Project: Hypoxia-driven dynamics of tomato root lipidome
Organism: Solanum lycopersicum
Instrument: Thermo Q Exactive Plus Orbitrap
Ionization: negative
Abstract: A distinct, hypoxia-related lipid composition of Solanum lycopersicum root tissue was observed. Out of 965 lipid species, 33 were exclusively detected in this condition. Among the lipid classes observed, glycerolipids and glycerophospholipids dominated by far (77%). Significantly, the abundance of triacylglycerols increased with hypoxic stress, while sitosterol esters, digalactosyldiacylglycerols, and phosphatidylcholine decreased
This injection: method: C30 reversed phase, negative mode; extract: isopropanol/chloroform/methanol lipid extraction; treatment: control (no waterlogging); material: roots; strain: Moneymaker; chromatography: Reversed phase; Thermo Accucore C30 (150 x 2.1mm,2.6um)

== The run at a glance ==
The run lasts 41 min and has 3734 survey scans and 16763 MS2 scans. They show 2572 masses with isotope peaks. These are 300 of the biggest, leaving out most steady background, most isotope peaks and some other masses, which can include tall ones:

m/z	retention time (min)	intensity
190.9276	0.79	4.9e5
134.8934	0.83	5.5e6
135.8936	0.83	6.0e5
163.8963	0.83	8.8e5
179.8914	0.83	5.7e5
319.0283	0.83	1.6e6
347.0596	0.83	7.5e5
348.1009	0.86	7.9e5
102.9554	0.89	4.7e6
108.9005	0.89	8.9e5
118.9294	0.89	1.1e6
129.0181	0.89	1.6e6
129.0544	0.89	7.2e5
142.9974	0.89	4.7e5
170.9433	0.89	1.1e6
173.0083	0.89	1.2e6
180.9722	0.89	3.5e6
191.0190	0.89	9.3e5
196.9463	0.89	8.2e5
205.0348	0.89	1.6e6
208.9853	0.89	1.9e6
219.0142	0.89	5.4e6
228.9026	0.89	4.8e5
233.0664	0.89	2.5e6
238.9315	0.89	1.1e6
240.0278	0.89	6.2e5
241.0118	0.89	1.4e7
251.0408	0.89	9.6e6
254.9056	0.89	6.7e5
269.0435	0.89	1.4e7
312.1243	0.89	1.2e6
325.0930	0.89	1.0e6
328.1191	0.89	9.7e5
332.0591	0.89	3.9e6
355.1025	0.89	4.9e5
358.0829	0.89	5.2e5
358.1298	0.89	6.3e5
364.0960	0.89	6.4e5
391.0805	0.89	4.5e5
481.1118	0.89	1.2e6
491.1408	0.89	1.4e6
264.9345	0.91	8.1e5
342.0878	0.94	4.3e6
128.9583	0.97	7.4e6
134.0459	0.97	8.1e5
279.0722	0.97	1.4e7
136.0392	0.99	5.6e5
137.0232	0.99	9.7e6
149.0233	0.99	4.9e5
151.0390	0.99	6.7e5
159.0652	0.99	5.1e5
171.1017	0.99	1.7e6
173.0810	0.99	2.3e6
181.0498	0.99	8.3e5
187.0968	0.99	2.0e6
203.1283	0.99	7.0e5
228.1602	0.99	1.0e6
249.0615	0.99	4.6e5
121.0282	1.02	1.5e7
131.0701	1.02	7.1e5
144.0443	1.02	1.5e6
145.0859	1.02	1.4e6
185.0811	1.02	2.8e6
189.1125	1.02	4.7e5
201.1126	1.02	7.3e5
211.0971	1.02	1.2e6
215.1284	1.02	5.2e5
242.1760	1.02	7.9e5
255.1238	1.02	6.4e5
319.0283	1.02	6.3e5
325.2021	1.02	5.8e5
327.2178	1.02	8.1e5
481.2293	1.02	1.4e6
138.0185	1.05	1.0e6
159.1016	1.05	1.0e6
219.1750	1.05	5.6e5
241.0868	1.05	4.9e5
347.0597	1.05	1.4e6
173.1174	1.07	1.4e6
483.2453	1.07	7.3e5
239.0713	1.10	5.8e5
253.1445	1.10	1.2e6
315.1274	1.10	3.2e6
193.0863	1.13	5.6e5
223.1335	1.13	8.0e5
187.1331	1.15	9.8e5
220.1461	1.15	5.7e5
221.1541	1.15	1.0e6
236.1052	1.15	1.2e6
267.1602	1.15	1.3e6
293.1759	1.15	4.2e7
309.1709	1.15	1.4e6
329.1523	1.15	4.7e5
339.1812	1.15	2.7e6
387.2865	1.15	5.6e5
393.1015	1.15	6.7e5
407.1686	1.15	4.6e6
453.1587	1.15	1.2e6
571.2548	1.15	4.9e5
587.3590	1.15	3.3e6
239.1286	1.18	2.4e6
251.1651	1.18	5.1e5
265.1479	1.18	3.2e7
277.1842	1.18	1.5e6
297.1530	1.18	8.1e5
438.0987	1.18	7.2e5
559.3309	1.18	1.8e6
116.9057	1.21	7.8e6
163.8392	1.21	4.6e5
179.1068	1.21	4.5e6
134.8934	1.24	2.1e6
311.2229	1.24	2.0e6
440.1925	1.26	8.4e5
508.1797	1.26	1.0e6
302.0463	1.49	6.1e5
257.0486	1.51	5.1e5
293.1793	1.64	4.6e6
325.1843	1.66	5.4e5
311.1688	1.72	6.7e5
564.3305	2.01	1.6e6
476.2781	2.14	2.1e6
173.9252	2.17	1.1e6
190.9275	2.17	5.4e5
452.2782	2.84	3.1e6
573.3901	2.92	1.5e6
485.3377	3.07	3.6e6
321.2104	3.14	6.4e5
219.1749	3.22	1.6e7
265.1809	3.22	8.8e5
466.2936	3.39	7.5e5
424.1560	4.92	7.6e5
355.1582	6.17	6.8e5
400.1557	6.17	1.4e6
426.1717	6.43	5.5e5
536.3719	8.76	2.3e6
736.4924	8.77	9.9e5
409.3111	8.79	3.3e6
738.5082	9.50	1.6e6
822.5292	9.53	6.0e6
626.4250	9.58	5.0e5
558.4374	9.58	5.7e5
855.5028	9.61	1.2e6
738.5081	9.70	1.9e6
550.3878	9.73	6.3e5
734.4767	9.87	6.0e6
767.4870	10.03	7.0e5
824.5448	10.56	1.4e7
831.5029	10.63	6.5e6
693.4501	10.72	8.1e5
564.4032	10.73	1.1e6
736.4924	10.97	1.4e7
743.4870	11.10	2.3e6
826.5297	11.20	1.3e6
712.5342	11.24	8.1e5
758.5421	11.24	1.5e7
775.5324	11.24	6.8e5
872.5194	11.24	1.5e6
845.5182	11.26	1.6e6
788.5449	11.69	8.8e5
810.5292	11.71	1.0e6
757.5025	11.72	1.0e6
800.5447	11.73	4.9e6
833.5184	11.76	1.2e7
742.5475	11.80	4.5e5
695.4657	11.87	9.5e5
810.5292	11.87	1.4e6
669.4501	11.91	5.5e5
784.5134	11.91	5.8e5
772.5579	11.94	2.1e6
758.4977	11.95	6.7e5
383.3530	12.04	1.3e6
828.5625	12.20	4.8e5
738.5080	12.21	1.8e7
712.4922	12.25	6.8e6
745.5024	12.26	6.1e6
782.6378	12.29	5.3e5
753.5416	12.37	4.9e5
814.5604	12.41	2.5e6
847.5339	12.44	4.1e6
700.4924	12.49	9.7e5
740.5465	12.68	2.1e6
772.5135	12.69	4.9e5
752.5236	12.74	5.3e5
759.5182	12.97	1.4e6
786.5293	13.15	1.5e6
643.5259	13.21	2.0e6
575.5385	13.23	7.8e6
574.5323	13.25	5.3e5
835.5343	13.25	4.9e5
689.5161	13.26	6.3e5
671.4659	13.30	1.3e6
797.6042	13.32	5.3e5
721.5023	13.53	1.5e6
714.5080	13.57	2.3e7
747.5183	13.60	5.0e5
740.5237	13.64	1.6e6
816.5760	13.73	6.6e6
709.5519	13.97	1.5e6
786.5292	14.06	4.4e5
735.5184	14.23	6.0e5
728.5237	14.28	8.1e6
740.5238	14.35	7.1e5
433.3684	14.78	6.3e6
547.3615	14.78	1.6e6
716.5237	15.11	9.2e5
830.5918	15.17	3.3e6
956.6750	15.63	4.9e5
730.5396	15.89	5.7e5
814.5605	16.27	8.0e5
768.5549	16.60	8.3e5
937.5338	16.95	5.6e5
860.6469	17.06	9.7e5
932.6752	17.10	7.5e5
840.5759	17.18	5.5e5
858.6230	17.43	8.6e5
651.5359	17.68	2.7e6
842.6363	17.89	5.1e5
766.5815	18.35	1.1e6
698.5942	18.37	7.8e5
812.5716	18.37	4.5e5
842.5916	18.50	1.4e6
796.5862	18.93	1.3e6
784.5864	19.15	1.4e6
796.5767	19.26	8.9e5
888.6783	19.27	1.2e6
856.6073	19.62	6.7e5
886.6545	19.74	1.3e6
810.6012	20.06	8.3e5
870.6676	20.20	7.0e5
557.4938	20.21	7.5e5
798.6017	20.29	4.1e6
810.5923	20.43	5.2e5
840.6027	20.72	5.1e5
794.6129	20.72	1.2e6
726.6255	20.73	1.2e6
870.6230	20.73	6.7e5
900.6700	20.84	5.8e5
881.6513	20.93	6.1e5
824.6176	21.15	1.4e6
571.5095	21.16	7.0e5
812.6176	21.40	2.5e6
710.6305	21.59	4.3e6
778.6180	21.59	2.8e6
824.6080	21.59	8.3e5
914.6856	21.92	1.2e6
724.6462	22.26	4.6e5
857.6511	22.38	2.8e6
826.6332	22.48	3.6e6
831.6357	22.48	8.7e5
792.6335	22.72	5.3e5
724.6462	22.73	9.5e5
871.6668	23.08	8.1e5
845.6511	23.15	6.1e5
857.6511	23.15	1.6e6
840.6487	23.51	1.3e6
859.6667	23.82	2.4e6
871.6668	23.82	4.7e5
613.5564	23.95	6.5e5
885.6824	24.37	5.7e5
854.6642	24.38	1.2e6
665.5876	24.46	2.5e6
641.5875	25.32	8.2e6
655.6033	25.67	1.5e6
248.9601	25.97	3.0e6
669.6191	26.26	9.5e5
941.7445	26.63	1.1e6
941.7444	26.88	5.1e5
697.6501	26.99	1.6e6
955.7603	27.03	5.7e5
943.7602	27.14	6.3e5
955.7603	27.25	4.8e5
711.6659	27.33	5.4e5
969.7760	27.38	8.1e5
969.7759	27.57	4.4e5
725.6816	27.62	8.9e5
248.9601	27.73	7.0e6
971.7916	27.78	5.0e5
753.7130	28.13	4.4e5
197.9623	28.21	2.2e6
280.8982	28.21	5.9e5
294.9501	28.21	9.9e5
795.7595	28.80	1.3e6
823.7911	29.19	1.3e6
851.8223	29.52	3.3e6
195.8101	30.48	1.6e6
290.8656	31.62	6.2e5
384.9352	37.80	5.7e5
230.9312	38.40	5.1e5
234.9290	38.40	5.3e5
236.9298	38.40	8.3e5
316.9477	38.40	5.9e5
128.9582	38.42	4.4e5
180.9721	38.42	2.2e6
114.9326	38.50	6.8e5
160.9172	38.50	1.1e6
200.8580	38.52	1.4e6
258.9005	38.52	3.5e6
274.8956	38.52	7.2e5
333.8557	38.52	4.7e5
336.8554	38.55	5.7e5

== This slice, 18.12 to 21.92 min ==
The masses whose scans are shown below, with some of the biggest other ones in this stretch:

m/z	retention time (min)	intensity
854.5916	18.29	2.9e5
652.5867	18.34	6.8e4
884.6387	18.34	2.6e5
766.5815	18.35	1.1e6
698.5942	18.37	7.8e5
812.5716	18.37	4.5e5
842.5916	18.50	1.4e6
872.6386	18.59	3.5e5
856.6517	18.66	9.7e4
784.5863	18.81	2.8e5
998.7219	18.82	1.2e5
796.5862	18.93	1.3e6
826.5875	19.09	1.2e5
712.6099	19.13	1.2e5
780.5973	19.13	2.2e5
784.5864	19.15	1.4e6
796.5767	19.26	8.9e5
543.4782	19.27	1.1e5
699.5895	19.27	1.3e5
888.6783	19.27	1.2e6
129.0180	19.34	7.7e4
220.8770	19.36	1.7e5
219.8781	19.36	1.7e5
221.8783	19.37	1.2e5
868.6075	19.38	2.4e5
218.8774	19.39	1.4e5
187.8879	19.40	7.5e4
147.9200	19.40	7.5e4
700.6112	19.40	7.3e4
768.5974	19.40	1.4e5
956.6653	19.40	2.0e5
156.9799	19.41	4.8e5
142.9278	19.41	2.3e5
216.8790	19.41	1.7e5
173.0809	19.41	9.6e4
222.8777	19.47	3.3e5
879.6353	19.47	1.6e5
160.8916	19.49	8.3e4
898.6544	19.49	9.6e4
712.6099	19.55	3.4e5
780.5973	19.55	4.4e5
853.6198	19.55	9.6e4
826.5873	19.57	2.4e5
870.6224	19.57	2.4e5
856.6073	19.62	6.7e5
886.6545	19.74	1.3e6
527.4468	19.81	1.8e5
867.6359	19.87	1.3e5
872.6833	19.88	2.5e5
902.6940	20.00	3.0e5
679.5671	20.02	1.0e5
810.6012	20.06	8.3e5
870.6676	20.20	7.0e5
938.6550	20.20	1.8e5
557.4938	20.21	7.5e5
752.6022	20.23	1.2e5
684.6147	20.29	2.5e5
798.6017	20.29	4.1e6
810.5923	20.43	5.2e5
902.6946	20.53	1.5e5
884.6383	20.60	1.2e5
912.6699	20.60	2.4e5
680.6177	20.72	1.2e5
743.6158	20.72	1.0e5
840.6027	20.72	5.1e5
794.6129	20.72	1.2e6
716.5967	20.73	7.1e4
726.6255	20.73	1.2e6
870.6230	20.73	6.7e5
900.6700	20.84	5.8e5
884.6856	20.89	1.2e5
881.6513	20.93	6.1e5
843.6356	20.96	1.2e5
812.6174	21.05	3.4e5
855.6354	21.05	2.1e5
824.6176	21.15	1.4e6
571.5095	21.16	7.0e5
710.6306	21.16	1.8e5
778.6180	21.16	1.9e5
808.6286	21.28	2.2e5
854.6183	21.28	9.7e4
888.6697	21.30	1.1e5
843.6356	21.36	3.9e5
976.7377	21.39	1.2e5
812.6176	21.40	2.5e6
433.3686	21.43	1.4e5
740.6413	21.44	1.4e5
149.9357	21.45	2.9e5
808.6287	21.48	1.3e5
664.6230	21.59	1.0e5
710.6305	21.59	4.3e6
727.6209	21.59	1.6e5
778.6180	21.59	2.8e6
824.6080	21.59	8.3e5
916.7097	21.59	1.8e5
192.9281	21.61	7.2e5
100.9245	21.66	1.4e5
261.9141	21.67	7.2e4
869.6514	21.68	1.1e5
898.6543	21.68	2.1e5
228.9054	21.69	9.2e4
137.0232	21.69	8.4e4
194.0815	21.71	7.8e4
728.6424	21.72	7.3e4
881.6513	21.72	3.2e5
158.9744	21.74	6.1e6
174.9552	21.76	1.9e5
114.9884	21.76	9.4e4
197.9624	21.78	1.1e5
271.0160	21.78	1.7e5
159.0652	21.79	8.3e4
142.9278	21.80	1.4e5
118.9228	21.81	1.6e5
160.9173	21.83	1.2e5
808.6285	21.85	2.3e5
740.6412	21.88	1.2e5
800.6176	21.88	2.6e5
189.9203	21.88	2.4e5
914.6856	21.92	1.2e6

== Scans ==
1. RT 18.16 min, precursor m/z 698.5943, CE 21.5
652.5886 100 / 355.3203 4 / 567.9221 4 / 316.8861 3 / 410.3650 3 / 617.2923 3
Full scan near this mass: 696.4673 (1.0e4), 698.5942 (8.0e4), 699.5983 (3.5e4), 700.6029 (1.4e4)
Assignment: Composition C41H80NO7-; not identified further. Likely class: Sphingolipids.
Fragment ions:
  652.5886: C40H78NO5- loss of CH2O2

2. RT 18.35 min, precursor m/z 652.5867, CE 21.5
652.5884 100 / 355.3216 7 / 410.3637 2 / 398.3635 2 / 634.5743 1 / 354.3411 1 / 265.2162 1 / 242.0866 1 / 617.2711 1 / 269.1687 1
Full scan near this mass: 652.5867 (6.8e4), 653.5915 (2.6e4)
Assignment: Appears at about the same time as scan 1, and together they fit one molecule, C40H79NO5, as [M+HCOO]- there and [M-H]- here. Tentatively the lipid Cer 40:1;O4 (C40H79NO5, [M-H]-).
Fragment ions:
  265.2162: C17H29O2-
  355.3216: C22H43O3-
  398.3635: C24H48NO3-
  410.3637: C25H48NO3-
  652.5884: C40H78NO5- precursor

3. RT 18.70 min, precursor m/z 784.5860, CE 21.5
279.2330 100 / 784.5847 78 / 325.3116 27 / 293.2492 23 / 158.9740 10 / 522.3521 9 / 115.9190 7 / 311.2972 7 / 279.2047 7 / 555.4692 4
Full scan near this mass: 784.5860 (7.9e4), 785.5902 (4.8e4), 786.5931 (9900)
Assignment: Composition C44H83NO8P-; not identified further.
Fragment ions:
  279.2330: C18H31O2-
  293.2492: C19H33O2-
  325.3116: C21H41O2-
  784.5847: C44H83NO8P- precursor

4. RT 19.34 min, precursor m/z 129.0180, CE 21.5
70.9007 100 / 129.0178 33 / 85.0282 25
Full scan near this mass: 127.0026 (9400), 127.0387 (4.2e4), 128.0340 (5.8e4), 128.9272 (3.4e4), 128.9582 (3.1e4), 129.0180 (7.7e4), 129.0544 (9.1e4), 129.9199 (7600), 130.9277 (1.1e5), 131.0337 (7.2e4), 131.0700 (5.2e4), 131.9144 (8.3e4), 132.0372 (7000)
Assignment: Reads as inorganic or metal-containing ion. A better scan would help confirm this. The spectrum may be mixed.

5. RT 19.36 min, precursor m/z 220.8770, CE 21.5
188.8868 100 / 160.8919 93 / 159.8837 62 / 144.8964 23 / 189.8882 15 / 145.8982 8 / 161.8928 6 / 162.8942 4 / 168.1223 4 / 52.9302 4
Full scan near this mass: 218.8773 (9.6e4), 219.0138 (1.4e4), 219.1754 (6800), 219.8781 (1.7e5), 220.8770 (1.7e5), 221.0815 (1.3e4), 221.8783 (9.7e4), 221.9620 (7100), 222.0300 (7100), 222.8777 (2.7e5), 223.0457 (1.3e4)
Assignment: Reads as inorganic or metal-containing ion.

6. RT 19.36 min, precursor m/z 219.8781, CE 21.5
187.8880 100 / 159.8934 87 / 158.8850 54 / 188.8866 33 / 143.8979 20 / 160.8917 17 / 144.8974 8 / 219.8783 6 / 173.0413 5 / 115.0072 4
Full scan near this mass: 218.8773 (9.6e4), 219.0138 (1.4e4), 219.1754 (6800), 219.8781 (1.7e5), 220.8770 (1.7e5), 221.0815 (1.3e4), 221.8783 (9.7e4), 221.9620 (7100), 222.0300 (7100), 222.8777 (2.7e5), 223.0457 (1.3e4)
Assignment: Reads as inorganic or metal-containing ion.

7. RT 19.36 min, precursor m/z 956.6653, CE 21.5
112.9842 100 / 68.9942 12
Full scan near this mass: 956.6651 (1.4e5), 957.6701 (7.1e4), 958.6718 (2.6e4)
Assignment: Tentative composition C50H95NNaO14-. This ion alone may not settle the call.

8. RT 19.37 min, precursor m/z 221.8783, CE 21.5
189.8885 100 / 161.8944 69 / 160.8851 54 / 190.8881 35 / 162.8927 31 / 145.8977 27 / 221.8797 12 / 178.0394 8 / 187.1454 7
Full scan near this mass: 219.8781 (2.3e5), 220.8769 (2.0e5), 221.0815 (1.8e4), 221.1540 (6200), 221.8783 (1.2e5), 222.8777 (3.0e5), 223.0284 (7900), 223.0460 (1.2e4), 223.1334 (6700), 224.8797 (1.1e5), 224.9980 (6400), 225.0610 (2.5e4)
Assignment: Reads as inorganic or metal-containing ion.

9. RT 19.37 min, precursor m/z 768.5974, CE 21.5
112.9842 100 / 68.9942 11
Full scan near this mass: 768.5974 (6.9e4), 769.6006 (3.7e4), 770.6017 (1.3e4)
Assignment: Tentative composition C42H83NNaO9-. This ion alone may not settle the call.

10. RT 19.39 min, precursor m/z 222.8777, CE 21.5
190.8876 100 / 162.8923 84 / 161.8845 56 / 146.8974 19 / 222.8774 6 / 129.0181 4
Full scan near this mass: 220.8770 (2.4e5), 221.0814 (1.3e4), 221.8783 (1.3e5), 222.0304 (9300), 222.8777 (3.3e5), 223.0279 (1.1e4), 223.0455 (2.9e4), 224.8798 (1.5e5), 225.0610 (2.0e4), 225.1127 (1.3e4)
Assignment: Reads as inorganic or metal-containing ion.

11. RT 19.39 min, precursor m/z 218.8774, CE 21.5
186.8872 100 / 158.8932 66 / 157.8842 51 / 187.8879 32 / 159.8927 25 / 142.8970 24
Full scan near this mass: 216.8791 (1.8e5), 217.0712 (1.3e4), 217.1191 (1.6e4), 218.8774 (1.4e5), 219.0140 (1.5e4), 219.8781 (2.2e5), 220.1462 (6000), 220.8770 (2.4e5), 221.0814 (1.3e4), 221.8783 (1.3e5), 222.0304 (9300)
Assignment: Reads as inorganic or metal-containing ion.

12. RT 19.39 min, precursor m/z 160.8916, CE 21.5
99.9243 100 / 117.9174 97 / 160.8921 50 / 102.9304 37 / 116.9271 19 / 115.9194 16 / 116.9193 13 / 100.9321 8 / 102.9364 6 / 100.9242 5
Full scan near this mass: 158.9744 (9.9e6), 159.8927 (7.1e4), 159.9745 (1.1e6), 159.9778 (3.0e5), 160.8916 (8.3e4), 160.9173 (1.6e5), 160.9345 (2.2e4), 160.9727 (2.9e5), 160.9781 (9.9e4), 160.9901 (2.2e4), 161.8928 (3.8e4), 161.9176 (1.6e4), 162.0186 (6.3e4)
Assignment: Reads as inorganic or metal-containing ion. The spectrum may be mixed.

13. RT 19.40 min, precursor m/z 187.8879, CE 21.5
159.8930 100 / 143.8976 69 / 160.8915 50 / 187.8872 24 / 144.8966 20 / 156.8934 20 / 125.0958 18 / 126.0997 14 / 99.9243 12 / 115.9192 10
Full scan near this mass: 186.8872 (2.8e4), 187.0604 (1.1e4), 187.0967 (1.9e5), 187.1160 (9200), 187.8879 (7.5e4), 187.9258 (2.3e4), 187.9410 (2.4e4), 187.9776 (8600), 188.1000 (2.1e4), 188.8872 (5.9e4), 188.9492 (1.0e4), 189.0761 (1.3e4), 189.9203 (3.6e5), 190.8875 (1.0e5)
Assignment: Reads as inorganic or metal-containing ion. The spectrum may be mixed.

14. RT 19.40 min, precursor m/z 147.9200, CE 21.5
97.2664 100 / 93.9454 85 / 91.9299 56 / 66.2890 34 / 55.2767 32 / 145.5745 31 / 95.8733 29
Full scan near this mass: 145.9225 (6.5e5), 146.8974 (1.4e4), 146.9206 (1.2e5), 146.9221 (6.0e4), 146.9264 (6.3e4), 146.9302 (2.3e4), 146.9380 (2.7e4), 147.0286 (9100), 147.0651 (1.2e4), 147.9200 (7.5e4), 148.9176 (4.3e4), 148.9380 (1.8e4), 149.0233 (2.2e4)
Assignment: Reads as inorganic or metal-containing ion. A better scan would help confirm this.

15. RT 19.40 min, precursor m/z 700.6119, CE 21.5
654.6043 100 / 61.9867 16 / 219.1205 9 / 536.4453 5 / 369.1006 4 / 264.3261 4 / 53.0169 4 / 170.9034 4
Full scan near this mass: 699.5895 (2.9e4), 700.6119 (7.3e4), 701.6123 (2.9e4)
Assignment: Composition C41H82NO7-; not identified further. Likely class: Sphingolipids. A better scan would help confirm this.
Fragment ions:
  654.6043: C40H80NO5- loss of CH2O2

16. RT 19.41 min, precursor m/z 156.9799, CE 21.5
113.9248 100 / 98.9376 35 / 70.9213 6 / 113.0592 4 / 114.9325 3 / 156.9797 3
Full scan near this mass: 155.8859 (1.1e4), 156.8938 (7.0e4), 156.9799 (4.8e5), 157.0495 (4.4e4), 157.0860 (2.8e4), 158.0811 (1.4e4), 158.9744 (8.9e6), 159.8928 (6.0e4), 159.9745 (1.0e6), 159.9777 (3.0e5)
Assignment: Reads as inorganic or metal-containing ion.

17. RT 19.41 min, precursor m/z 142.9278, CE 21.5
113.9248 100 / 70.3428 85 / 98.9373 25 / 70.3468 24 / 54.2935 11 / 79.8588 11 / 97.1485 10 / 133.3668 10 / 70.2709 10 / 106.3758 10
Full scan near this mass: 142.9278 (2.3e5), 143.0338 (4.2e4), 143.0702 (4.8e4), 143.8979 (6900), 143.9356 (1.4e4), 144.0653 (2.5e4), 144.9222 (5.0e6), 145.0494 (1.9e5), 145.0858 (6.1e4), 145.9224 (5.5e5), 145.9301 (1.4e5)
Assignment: Reads as inorganic or metal-containing ion. A better scan would help confirm this.

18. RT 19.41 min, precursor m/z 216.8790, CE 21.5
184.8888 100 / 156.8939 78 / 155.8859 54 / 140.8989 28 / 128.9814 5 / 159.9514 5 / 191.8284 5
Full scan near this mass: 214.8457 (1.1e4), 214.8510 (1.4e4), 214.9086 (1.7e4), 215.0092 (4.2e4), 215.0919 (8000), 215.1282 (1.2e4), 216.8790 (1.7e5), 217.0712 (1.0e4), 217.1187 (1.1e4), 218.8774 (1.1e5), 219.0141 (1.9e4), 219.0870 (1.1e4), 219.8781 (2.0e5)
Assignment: Reads as inorganic or metal-containing ion.

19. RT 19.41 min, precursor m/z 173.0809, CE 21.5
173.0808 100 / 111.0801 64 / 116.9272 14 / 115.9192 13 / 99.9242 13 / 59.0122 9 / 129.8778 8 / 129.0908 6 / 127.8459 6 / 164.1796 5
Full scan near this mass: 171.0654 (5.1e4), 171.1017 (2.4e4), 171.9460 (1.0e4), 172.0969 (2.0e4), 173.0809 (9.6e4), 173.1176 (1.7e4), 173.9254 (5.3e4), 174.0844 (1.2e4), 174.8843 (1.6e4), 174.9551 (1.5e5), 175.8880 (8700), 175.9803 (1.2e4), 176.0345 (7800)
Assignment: Reads as inorganic or metal-containing ion. A better scan would help confirm this.

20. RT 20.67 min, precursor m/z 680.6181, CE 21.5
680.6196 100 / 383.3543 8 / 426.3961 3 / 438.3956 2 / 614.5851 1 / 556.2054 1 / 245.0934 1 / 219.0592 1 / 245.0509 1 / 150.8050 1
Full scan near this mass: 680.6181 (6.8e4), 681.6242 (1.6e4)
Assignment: Composition C42H82NO5-; not identified further.

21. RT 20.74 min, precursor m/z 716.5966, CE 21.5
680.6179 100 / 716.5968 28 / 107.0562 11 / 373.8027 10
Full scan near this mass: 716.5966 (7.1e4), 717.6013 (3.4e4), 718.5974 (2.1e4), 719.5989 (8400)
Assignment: Appears at about the same time as scan 20, and together they fit one molecule, C42H83NO5, as [M-H]- there and [M+Cl]- here. Probably Cer 42:1;O4, C42H83NO5, as [M+Cl]-. This ion alone may not settle the call.
Fragment ions:
  680.6179: C42H82NO5- loss of HCl
  716.5968: C42H83ClNO5- precursor

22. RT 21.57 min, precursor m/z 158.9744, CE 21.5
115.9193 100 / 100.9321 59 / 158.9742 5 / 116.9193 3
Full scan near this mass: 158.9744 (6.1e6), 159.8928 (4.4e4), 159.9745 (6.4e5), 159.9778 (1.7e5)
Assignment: Reads as inorganic or metal-containing ion.

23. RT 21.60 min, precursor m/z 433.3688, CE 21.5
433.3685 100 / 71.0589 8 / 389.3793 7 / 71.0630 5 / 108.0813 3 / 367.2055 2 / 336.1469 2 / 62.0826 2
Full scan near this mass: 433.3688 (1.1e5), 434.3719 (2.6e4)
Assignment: Likely formula C28H50O3 ([M-H]-, ion C28H49O3-).

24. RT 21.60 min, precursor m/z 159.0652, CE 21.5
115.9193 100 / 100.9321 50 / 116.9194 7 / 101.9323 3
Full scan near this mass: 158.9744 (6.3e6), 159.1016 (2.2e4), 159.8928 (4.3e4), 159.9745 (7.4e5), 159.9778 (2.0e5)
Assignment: Reads as inorganic or metal-containing ion. The spectrum may be mixed.

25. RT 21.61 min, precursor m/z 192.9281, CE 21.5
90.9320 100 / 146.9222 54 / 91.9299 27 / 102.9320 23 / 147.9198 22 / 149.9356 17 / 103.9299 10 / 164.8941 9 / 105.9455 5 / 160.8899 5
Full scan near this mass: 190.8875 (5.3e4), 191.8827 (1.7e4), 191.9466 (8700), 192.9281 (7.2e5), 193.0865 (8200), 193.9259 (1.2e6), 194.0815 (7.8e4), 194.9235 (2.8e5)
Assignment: Reads as inorganic or metal-containing ion.

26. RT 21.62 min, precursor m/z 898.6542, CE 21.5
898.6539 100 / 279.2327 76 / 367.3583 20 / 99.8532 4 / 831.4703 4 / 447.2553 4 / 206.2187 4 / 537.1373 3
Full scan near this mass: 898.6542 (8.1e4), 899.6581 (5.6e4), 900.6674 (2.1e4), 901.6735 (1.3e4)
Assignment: Likely formula C50H94NO10P ([M-H]-, ion C50H93NO10P-). Likely class: Glycerophospholipids.
Fragment ions:
  279.2327: C18H31O2-
  367.3583: C24H47O2-
  898.6539: C50H93NO10P- precursor

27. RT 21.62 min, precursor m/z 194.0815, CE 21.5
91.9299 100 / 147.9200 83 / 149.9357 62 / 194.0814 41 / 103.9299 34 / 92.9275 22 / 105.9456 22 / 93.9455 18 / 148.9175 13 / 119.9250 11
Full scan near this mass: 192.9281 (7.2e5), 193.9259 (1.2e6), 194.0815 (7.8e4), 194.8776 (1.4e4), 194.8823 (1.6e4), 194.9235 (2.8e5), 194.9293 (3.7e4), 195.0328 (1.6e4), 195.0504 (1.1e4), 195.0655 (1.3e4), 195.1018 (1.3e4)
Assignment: Reads as inorganic or metal-containing ion. The spectrum may be mixed.

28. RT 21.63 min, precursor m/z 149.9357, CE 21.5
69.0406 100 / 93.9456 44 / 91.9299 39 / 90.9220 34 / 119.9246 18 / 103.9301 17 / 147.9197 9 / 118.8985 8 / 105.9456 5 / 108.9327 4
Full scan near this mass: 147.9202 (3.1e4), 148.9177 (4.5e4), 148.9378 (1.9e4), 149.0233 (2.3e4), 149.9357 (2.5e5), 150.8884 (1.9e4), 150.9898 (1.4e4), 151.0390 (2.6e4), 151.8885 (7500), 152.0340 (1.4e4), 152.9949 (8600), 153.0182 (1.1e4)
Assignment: Reads as inorganic or metal-containing ion.

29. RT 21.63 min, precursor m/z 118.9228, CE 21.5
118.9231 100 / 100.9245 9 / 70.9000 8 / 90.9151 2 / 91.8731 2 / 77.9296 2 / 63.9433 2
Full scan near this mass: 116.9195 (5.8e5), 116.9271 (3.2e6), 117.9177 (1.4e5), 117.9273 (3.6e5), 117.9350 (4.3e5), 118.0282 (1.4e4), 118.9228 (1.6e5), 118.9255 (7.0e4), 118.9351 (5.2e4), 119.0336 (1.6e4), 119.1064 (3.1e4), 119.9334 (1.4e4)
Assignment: Reads as inorganic or metal-containing ion. The spectrum may be mixed.

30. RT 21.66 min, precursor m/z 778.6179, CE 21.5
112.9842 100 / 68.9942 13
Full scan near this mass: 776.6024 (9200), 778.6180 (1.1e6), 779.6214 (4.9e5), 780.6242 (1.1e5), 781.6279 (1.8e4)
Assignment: Tentative composition C44H85NNaO8-. This ion alone may not settle the call.

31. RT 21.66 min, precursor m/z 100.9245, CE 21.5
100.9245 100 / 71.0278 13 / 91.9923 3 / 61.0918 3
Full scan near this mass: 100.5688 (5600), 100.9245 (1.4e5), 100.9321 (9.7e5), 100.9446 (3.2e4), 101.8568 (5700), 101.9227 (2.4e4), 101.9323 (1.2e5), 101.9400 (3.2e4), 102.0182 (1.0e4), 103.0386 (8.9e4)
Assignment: Reads as inorganic or metal-containing ion. A better scan would help confirm this. The spectrum may be mixed.

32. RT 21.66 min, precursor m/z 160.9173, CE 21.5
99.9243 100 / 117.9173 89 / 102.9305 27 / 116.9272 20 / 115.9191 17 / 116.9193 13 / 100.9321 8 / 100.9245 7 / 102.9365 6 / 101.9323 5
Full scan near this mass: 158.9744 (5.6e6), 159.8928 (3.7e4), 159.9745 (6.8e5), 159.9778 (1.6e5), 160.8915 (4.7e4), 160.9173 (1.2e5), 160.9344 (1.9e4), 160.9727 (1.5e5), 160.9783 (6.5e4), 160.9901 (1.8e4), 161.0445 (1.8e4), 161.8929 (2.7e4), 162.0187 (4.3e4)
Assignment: Reads as inorganic or metal-containing ion. The spectrum may be mixed.

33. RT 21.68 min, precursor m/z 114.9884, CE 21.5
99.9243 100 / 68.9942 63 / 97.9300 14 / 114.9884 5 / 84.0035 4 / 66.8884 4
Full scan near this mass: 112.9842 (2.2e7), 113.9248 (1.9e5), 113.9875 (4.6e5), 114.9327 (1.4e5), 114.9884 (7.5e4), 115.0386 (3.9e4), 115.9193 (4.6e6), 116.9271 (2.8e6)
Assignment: Reads as inorganic or metal-containing ion. A better scan would help confirm this. The spectrum may be mixed.

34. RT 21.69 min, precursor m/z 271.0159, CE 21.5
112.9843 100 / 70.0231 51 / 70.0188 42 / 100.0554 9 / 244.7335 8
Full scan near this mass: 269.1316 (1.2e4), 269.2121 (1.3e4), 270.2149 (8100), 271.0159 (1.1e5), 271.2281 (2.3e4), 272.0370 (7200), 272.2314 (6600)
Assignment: Reads as inorganic or metal-containing ion. A better scan would help confirm this.

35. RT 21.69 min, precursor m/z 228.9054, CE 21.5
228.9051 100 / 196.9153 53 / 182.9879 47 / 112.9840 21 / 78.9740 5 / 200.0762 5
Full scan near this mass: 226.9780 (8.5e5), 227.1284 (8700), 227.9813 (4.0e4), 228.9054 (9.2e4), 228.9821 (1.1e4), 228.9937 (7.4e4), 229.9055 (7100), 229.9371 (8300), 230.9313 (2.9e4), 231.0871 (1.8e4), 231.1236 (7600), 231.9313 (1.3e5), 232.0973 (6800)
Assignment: Reads as inorganic or metal-containing ion.

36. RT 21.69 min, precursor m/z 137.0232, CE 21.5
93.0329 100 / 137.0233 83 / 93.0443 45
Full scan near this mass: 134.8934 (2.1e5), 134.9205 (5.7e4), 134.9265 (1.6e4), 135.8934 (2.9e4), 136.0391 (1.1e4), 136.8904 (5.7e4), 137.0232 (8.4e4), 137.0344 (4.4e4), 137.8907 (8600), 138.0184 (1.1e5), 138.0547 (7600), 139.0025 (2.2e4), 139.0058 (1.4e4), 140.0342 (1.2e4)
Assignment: Reads as inorganic or metal-containing ion. A better scan would help confirm this. The spectrum may be mixed.

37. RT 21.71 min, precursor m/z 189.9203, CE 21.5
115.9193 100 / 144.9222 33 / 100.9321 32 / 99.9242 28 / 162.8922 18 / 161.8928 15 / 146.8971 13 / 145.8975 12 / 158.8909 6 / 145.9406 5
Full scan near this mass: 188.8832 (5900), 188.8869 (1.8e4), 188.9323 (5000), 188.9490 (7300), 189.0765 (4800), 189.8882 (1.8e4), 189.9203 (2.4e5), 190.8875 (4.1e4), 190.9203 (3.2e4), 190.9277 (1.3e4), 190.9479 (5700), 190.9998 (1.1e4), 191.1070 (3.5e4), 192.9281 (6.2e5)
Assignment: Reads as inorganic or metal-containing ion.

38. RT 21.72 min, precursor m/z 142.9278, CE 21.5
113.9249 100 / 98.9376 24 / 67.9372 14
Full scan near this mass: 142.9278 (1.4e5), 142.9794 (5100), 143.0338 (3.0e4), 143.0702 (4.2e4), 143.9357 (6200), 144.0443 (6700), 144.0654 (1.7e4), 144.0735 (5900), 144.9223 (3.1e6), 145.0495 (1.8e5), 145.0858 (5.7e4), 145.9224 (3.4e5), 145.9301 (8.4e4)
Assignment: Reads as inorganic or metal-containing ion. A better scan would help confirm this.

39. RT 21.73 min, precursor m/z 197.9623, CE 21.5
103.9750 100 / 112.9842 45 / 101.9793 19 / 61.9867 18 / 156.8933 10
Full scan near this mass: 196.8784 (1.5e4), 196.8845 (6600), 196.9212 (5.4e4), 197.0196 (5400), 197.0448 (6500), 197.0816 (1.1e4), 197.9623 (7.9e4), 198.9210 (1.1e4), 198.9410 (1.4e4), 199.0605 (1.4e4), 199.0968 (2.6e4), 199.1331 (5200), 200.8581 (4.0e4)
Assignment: Reads as inorganic or metal-containing ion.

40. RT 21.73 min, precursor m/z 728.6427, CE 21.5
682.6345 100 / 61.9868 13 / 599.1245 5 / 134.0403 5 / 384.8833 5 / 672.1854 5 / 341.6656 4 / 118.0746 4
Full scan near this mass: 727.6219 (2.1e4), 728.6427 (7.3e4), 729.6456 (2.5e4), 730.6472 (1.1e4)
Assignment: Tentative composition C43H86NO7-. A better scan would help confirm this.
Fragment ions:
  682.6345: C42H84NO5- loss of CH2O2

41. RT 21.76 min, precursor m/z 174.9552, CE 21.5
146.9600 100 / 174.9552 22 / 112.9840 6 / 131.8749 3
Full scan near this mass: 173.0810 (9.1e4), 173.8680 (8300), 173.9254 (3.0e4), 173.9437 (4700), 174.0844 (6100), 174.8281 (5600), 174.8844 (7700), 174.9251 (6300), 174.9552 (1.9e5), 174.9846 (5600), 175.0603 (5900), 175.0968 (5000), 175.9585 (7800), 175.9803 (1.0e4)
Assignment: Reads as inorganic or metal-containing ion. A better scan would help confirm this.

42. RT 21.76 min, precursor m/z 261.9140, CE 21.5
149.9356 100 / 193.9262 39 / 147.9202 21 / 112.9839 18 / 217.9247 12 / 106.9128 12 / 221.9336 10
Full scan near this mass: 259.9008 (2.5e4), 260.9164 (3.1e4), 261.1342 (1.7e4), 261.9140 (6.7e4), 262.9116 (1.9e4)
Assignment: Reads as inorganic or metal-containing ion.

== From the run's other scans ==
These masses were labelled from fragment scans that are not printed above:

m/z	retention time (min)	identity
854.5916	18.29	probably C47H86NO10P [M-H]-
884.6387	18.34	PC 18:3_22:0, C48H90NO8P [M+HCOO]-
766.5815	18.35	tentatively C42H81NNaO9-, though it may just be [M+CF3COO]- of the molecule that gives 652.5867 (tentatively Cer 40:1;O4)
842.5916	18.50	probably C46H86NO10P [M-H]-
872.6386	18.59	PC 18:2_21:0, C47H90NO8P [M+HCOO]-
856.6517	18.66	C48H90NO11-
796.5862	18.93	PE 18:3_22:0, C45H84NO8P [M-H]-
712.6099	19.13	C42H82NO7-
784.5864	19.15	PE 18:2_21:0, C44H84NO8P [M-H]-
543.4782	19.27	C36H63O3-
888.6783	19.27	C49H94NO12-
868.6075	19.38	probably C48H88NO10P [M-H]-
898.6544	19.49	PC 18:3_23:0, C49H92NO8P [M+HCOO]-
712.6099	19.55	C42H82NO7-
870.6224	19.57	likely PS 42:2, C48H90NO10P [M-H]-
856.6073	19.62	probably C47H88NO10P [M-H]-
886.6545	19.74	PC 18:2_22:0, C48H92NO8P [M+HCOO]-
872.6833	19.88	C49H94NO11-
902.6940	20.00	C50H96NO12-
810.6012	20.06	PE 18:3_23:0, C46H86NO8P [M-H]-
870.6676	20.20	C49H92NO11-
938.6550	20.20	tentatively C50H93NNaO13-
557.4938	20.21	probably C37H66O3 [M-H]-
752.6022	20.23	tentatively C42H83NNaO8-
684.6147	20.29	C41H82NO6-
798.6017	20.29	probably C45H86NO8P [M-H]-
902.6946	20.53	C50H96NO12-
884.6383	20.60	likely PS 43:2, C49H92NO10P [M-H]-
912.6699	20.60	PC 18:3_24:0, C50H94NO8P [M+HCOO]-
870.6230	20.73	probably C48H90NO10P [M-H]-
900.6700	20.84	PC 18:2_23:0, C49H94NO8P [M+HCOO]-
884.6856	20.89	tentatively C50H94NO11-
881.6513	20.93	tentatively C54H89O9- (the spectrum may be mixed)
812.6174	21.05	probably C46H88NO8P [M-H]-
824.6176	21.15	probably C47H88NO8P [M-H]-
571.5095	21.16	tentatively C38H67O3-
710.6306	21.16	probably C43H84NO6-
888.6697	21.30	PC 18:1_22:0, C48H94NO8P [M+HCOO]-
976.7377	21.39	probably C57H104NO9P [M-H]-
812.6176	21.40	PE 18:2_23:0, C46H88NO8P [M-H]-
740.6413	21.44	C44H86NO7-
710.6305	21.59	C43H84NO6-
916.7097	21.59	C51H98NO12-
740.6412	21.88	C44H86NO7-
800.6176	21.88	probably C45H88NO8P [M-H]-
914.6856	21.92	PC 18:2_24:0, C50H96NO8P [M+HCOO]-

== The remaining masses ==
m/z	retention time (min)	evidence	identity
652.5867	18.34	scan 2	tentatively Cer 40:1;O4, C40H79NO5 [M-H]-
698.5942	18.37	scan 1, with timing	probably [M+HCOO]- of the molecule that gives 652.5867 (tentatively Cer 40:1;O4)
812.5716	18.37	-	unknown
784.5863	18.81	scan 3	C44H83NO8P-
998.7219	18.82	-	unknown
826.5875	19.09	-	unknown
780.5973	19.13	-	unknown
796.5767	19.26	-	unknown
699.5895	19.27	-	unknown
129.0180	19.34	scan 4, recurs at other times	probably an inorganic or metal-containing ion (perhaps background, or a peak's tail)
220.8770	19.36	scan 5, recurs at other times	probably an inorganic or metal-containing ion (perhaps background, or a peak's tail)
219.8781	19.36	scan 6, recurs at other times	probably an inorganic or metal-containing ion (perhaps background, or a peak's tail)
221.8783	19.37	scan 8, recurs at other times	probably an inorganic or metal-containing ion (perhaps background, or a peak's tail)
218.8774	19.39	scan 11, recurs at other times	probably an inorganic or metal-containing ion (perhaps background, or a peak's tail)
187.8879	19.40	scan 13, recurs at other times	probably an inorganic or metal-containing ion (perhaps background, or a peak's tail)
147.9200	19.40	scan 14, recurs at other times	probably an inorganic or metal-containing ion (perhaps background, or a peak's tail)
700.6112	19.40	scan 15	probably C41H82NO7-
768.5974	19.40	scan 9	tentatively C42H83NNaO9-
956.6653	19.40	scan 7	tentatively C50H95NNaO14-
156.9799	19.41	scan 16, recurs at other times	probably an inorganic or metal-containing ion (perhaps background, or a peak's tail)
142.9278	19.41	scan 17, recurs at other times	probably an inorganic or metal-containing ion (perhaps background, or a peak's tail)
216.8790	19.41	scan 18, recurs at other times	probably an inorganic or metal-containing ion (perhaps background, or a peak's tail)
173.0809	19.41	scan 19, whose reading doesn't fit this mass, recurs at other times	unknown (perhaps background, or a peak's tail)
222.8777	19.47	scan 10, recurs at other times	probably an inorganic or metal-containing ion (perhaps background, or a peak's tail)
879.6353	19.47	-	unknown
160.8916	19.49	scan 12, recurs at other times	probably an inorganic or metal-containing ion (perhaps background, or a peak's tail)
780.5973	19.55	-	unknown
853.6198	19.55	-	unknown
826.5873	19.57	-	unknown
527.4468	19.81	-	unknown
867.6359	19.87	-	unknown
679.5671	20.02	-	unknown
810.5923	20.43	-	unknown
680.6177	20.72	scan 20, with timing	probably [M-H]- of the molecule that gives 716.5967 (likely Cer 42:1;O4)
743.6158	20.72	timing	probably [M+NO3]- of the molecule that gives 716.5967 (likely Cer 42:1;O4)
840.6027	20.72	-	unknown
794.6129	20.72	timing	probably [M+CF3COO]- of the molecule that gives 716.5967 (likely Cer 42:1;O4)
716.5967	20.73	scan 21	likely Cer 42:1;O4, C42H83NO5 [M+Cl]-
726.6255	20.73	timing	probably [M+HCOO]- of the molecule that gives 716.5967 (likely Cer 42:1;O4)
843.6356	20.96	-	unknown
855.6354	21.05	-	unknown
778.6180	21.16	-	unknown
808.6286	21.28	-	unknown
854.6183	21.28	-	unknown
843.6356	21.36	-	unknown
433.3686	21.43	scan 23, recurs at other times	probably C28H50O3 [M-H]- (perhaps background, or a peak's tail)
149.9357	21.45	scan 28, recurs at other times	probably an inorganic or metal-containing ion (perhaps background, or a peak's tail)
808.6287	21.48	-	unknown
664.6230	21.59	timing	probably [M-H]- of the molecule that gives 710.6305 (C42H83NO4)
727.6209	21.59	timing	probably [M+NO3]- of the molecule that gives 710.6305 (C42H83NO4)
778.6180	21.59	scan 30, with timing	probably [M+HCOO+HCOONa]- of the molecule that gives 710.6305 (C42H83NO4)
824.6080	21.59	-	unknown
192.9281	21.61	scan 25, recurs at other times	probably an inorganic or metal-containing ion (perhaps background, or a peak's tail)
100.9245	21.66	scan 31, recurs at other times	probably an inorganic or metal-containing ion (perhaps background, or a peak's tail)
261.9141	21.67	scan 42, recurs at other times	probably an inorganic or metal-containing ion (perhaps background, or a peak's tail)
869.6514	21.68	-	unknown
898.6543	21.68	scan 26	probably C50H94NO10P [M-H]-
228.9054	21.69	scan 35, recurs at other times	probably an inorganic or metal-containing ion (perhaps background, or a peak's tail)
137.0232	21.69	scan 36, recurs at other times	probably an inorganic or metal-containing ion (perhaps background, or a peak's tail)
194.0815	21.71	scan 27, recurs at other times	probably an inorganic or metal-containing ion (perhaps background, or a peak's tail)
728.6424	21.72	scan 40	tentatively C43H86NO7-
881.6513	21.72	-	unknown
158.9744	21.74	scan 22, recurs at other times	probably an inorganic or metal-containing ion (perhaps background, or a peak's tail)
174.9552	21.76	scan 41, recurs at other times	probably an inorganic or metal-containing ion (perhaps background, or a peak's tail)
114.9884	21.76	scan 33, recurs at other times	probably an inorganic or metal-containing ion (perhaps background, or a peak's tail)
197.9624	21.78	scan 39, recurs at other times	probably an inorganic or metal-containing ion (perhaps background, or a peak's tail)
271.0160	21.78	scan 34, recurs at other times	probably an inorganic or metal-containing ion (perhaps background, or a peak's tail)
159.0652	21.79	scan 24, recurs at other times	probably an inorganic or metal-containing ion (perhaps background, or a peak's tail)
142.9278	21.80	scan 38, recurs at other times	probably an inorganic or metal-containing ion (perhaps background, or a peak's tail)
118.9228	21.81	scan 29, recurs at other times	probably an inorganic or metal-containing ion (perhaps background, or a peak's tail)
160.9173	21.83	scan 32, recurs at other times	probably an inorganic or metal-containing ion (perhaps background, or a peak's tail)
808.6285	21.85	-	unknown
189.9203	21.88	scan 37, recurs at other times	probably an inorganic or metal-containing ion (perhaps background, or a peak's tail)

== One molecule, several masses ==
- At 18.34 min, 2 masses probably come from one molecule, tentatively Cer 40:1;O4 (C40H79NO5): 652.5867 [M-H]- and 698.5942 [M+HCOO]-.
- At 20.73 min, 5 masses probably come from one molecule, likely Cer 42:1;O4 (C42H83NO5): 716.5967 [M+Cl]-, 680.6177 [M-H]-, 726.6255 [M+HCOO]-, 743.6158 [M+NO3]- and 794.6129 [M+CF3COO]-.
- At 21.59 min, 4 masses probably come from one molecule, C42H83NO4: 710.6305 [M+HCOO]-, 664.6230 [M-H]-, 727.6209 [M+NO3]- and 778.6180 [M+HCOO+HCOONa]-.